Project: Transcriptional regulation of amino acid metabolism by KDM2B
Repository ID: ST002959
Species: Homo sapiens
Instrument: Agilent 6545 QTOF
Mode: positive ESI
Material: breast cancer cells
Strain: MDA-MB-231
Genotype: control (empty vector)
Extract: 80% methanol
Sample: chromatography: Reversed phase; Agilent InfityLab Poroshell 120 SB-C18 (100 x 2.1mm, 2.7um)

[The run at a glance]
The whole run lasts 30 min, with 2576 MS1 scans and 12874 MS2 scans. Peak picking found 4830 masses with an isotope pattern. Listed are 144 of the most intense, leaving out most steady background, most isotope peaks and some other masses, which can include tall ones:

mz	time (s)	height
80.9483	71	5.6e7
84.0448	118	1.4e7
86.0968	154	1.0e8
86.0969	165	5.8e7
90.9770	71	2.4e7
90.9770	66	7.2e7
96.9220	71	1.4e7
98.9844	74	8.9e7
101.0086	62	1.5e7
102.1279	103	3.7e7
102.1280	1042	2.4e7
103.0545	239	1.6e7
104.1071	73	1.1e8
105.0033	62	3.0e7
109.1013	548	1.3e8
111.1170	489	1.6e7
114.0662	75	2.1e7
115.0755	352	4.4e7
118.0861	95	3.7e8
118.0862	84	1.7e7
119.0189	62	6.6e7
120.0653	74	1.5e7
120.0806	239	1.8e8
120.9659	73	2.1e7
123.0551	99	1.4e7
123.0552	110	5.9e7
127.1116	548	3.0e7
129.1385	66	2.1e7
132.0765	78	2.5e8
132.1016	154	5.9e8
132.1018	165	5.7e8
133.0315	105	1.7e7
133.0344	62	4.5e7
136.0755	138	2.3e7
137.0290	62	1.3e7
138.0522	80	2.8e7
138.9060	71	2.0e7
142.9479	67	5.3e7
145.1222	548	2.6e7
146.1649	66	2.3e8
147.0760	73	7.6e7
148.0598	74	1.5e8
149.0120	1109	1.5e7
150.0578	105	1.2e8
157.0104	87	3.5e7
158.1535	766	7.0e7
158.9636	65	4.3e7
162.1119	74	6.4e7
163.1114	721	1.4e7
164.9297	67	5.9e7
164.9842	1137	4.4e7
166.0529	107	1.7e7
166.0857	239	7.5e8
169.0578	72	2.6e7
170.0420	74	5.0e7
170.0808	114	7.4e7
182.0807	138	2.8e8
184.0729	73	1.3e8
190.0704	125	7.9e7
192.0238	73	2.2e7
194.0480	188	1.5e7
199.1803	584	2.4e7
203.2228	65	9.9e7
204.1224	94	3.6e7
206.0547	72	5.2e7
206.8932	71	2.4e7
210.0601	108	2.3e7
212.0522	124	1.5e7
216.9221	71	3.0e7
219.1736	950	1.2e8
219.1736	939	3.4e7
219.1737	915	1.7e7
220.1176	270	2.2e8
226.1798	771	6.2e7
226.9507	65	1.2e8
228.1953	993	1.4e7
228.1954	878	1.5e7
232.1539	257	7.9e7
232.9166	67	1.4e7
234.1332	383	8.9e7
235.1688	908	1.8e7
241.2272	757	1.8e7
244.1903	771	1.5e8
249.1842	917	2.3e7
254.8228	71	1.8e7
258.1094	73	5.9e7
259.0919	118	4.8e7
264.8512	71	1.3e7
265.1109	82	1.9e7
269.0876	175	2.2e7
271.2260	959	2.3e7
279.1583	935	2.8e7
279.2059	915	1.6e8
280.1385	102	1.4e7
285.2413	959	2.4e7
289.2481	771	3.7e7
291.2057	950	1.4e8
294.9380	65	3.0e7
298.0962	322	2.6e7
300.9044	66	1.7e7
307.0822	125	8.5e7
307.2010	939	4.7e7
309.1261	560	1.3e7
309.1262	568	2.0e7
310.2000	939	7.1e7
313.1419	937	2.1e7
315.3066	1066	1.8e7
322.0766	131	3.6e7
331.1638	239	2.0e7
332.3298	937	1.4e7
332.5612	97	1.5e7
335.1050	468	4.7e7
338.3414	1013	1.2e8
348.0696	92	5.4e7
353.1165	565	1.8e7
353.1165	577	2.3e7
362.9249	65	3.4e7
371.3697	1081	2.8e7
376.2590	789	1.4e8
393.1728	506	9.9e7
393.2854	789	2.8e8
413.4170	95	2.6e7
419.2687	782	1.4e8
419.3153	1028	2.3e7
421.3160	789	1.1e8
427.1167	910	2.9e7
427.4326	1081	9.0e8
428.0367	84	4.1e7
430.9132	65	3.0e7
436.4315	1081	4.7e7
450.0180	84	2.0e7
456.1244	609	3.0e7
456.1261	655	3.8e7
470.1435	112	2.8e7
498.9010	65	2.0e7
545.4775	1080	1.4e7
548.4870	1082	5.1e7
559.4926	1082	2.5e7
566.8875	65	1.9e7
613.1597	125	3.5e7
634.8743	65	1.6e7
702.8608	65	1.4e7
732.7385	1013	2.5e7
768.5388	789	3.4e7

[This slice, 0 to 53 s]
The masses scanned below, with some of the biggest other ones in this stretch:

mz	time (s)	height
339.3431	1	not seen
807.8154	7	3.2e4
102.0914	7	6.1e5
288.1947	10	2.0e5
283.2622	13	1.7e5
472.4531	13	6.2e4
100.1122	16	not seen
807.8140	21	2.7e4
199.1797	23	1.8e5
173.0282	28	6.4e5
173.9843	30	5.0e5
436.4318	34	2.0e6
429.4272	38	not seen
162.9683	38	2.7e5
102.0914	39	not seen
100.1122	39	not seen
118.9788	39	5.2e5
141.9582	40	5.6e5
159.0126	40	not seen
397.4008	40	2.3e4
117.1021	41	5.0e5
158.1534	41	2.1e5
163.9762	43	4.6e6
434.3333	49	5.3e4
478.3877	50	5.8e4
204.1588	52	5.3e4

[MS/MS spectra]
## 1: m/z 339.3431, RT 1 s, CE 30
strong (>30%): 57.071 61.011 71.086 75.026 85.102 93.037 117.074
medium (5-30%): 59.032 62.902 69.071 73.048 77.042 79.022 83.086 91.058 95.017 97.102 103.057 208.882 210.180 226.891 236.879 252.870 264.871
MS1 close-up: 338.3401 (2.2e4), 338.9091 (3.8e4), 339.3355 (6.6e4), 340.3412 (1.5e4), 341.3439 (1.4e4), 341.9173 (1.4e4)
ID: By mass alone: 97.102 C7H13+, 85.102 C6H13+, 83.086 C6H11+.

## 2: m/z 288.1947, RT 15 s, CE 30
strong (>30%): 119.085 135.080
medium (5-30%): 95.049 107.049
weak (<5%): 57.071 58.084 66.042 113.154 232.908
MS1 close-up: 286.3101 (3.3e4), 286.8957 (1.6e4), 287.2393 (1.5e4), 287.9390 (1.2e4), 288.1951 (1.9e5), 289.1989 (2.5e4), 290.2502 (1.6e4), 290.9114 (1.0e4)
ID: Ion C18H26NO2+, likely [M+NH4]+ of C18H22O2; structure open. Class: Benzene and substituted derivatives.
Structure candidates for C18H22O2 [M+NH4]+, most likely first:
  Dicumyl peroxide, CC(C)(OOC(C)(C)c1ccccc1)c1ccccc1, p=10%
  not listed, p=90%
Annotated peaks:
  135.080: C9H11O+
  119.085: C9H11+
  107.049: C7H7O+
  95.049: C6H7O+
  57.071: C4H9+

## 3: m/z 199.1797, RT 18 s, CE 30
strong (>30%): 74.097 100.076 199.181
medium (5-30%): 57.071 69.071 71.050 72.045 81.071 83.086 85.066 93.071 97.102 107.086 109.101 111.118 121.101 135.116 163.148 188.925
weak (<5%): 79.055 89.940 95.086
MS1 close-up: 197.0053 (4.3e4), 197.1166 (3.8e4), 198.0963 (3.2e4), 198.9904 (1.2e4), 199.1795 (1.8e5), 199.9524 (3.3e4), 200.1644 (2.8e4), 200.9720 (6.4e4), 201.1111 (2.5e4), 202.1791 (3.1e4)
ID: Ion C11H23N2O+, likely [M+H]+ of C11H22N2O; structure open. Class: Organic carbonic acids and derivatives.
Structure candidates for C11H22N2O [M+H]+, most likely first:
  3-cyclohexyl-1,1-diethylurea, CCN(CC)C(=O)NC1CCCCC1, p=17%
  not listed, p=83%
Annotated peaks:
  199.181: C11H23N2O+ (precursor)
  121.101: C9H13+
  111.118: C8H15+ (loss of C3H8N2O)
  109.101: C8H13+ (loss of C3H10N2O)
  107.086: C8H11+
  100.076: C5H10NO+ (loss of C6H13N)
  97.102: C7H13+
  95.086: C7H11+
  93.071: C7H9+
  85.066: C5H9O+
  83.086: C6H11+
  81.071: C6H9+
  79.055: C6H7+
  74.097: C4H12N+
  72.045: C3H6NO+
  71.050: C4H7O+
  69.071: C5H9+
  57.071: C4H9+

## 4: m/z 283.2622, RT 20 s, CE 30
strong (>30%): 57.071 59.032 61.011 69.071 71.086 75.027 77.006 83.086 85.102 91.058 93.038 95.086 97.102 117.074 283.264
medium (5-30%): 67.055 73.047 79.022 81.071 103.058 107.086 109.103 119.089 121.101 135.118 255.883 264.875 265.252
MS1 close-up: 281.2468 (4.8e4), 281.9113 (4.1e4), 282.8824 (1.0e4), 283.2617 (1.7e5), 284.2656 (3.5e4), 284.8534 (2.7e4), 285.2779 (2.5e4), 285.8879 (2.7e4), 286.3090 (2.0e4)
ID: Composition C18H35O2+; not identified further.
Annotated peaks:
  283.264: C18H35O2+ (precursor)
  135.118: C10H15+
  121.101: C9H13+
  109.103: C8H13+
  107.086: C8H11+
  97.102: C7H13+
  95.086: C7H11+
  85.102: C6H13+
  83.086: C6H11+
  81.071: C6H9+
  71.086: C5H11+
  69.071: C5H9+
  67.055: C5H7+
  57.071: C4H9+

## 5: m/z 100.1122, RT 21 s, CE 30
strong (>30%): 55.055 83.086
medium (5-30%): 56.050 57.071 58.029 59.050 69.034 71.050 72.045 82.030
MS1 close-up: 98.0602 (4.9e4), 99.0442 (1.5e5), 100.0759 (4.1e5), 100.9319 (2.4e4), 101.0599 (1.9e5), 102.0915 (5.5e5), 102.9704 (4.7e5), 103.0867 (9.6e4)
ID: Composition C6H14N+; not identified further.
Annotated peaks:
  83.086: C6H11+ (loss of NH3)
  57.071: C4H9+ (loss of C2H5N)
  56.050: C3H6N+ (loss of C3H8)
  55.055: C4H7+ (loss of C2H7N)

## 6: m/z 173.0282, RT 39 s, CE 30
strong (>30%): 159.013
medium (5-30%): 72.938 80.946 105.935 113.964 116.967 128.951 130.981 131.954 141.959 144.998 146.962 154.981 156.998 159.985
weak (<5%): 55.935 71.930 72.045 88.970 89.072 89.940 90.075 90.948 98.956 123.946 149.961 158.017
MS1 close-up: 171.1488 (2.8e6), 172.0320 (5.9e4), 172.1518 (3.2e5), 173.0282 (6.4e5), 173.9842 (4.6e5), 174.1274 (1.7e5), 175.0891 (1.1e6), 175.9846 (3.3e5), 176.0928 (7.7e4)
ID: Reads as inorganic or metal-containing ion.

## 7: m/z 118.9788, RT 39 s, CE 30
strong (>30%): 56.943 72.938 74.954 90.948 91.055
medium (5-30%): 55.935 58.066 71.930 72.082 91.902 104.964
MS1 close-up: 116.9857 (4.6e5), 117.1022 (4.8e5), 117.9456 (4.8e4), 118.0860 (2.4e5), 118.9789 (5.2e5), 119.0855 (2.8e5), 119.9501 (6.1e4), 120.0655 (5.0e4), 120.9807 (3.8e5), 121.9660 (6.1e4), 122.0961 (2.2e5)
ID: Reads as inorganic or metal-containing ion.

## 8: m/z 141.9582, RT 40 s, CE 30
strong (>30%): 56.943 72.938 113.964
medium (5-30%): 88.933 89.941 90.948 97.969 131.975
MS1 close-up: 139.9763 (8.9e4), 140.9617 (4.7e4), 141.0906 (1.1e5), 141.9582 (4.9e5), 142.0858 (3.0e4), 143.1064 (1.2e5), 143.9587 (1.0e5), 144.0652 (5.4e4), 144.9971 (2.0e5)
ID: Reads as inorganic or metal-containing ion.

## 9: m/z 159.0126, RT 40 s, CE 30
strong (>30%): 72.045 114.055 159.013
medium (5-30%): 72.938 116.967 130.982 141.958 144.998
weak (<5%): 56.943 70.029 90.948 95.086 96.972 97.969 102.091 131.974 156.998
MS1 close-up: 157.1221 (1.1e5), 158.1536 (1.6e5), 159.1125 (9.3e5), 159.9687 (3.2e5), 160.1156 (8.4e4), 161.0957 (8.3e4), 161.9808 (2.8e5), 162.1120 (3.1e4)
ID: Reads as inorganic or metal-containing ion. This scan alone may not settle the call.

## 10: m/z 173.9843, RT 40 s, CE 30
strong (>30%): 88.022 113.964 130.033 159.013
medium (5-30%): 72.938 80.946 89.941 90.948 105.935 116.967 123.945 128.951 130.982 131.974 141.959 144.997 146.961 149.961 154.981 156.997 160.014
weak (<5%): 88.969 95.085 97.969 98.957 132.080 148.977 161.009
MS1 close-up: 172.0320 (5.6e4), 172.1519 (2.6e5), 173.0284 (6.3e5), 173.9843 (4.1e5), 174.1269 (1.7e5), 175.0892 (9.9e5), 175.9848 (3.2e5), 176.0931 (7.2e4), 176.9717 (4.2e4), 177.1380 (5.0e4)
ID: Reads as inorganic or metal-containing ion.

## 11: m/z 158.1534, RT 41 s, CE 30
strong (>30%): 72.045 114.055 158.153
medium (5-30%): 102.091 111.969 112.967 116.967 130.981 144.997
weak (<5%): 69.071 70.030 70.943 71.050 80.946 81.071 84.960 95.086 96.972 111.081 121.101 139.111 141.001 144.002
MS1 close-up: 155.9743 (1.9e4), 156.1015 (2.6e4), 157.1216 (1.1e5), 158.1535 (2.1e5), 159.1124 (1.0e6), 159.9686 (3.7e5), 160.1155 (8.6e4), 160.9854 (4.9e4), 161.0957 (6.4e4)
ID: Ion C9H20NO+, likely [M+H]+ of C9H19NO; structure open.
Annotated peaks:
  158.153: C9H20NO+ (precursor)
  102.091: C5H12NO+ (loss of C4H8)
  95.086: C7H11+
  72.045: C3H6NO+ (loss of C6H14)

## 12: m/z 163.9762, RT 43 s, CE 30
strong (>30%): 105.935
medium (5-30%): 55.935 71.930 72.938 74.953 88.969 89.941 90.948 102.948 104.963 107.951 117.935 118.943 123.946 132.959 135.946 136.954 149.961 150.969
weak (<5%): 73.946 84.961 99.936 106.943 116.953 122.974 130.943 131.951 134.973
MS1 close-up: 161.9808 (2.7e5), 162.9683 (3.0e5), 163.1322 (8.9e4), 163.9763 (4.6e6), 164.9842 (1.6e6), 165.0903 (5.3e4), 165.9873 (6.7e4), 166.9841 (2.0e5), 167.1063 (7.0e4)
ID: Reads as inorganic or metal-containing ion.

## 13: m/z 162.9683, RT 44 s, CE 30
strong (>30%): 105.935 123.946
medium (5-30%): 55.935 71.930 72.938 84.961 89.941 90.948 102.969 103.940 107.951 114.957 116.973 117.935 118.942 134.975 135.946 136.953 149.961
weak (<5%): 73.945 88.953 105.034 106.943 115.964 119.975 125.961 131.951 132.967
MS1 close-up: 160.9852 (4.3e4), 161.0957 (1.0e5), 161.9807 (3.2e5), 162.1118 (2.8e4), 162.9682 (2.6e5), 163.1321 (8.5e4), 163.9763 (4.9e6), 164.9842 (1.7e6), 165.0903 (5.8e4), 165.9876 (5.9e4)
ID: Reads as inorganic or metal-containing ion.

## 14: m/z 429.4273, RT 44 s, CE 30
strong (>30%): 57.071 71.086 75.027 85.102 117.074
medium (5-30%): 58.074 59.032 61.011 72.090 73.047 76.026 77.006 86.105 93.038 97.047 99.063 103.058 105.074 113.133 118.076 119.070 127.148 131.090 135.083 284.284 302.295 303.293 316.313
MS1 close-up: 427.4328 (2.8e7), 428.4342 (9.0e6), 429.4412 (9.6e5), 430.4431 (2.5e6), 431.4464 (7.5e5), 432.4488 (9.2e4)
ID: By mass alone: 119.070 C5H11O3+, 113.133 C8H17+, 85.102 C6H13+, 71.086 C5H11+.

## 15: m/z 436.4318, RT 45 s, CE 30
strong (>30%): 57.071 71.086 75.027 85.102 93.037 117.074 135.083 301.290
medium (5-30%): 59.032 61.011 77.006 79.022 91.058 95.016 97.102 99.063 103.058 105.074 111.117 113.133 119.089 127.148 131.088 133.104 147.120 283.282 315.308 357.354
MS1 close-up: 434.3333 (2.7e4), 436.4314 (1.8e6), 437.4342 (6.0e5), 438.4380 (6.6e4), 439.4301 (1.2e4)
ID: By mass alone: 113.133 C8H17+, 97.102 C7H13+, 85.102 C6H13+.

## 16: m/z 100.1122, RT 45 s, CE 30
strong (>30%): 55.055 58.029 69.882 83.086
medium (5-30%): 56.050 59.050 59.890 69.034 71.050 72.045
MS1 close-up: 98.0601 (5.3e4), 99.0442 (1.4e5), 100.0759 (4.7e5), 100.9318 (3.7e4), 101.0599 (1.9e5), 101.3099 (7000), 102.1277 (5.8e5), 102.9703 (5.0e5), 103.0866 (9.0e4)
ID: Ion C6H14N+, likely [M+H]+ of C6H13N; structure open.
Structure candidates for C6H13N [M+H]+, most likely first:
  Cyclohexylamine, NC1CCCCC1, p=27%
  not listed, p=73%
Annotated peaks:
  83.086: C6H11+ (loss of NH3)
  56.050: C3H6N+ (loss of C3H8)
  55.055: C4H7+ (loss of C2H7N)

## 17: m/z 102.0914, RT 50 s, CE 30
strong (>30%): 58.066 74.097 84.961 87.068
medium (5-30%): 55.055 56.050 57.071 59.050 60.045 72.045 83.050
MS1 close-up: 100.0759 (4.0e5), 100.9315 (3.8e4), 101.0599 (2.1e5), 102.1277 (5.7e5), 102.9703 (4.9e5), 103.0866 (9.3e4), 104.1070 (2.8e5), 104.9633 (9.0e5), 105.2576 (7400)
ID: Ion formula probably C5H12NO+.
Annotated peaks:
  74.097: C4H12N+ (loss of CO)
  72.045: C3H6NO+ (loss of C2H6)
  60.045: C2H6NO+ (loss of C3H6)
  59.050: C3H7O+ (loss of C2H5N)
  58.066: C3H8N+ (loss of C2H4O)
  57.071: C4H9+ (loss of CH3NO)
  56.050: C3H6N+ (loss of C2H6O)
  55.055: C4H7+ (loss of CH5NO)

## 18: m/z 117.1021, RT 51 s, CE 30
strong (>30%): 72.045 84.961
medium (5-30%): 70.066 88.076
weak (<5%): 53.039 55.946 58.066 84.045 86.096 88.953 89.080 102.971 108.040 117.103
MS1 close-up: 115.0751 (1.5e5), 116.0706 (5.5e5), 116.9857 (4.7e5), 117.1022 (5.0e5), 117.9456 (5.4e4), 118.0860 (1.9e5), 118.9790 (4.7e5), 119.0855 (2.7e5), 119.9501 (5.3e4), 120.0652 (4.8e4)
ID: Ion C5H13N2O+, likely [M+H]+ of C5H12N2O; structure open.
Structure candidates for C5H12N2O [M+H]+, most likely first:
  Tetramethylurea, CN(C)C(=O)N(C)C, p=33%
  3-amino-N,N-dimethylpropanamide, CN(C)C(=O)CCN, p=3%
  not listed, p=64%
Annotated peaks:
  117.103: C5H13N2O+ (precursor)
  88.076: C4H10NO+ (loss of CH3N)
  72.045: C3H6NO+ (loss of C2H7N)
  70.066: C4H8N+ (loss of CH5NO)
  58.066: C3H8N+ (loss of C2H5NO)

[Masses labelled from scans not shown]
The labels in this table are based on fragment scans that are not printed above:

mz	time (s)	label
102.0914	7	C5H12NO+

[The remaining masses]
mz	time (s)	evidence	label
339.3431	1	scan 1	unknown
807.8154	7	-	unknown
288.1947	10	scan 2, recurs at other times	probably C18H22O2 [M+NH4]+ (perhaps background, or a peak's tail)
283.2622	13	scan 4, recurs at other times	C18H35O2+ (perhaps background, or a peak's tail)
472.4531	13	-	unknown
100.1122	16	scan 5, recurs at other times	C6H14N+ (not in the survey scan, so doubtful) (perhaps background, or a peak's tail)
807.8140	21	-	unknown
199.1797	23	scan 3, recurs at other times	probably C11H22N2O [M+H]+ (perhaps background, or a peak's tail)
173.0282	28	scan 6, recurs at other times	probably an inorganic or metal-containing ion (perhaps background, or a peak's tail)
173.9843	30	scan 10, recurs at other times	probably an inorganic or metal-containing ion (perhaps background, or a peak's tail)
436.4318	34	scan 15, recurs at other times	unknown (perhaps background, or a peak's tail)
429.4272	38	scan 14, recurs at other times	unknown (perhaps background, or a peak's tail)
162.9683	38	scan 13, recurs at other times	probably an inorganic or metal-containing ion (perhaps background, or a peak's tail)
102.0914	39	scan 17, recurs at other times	tentatively C5H12NO+ (not in the survey scan, so doubtful) (perhaps background, or a peak's tail)
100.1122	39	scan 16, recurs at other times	probably C6H13N [M+H]+ (not in the survey scan, so doubtful) (perhaps background, or a peak's tail)
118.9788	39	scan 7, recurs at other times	probably an inorganic or metal-containing ion (perhaps background, or a peak's tail)
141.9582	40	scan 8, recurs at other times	probably an inorganic or metal-containing ion (perhaps background, or a peak's tail)
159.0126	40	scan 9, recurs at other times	probably an inorganic or metal-containing ion (not in the survey scan, so doubtful) (perhaps background, or a peak's tail)
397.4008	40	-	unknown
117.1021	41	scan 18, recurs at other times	probably C5H12N2O [M+H]+ (perhaps background, or a peak's tail)
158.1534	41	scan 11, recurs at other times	probably C9H19NO [M+H]+ (perhaps background, or a peak's tail)
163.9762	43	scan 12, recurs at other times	probably an inorganic or metal-containing ion (perhaps background, or a peak's tail)
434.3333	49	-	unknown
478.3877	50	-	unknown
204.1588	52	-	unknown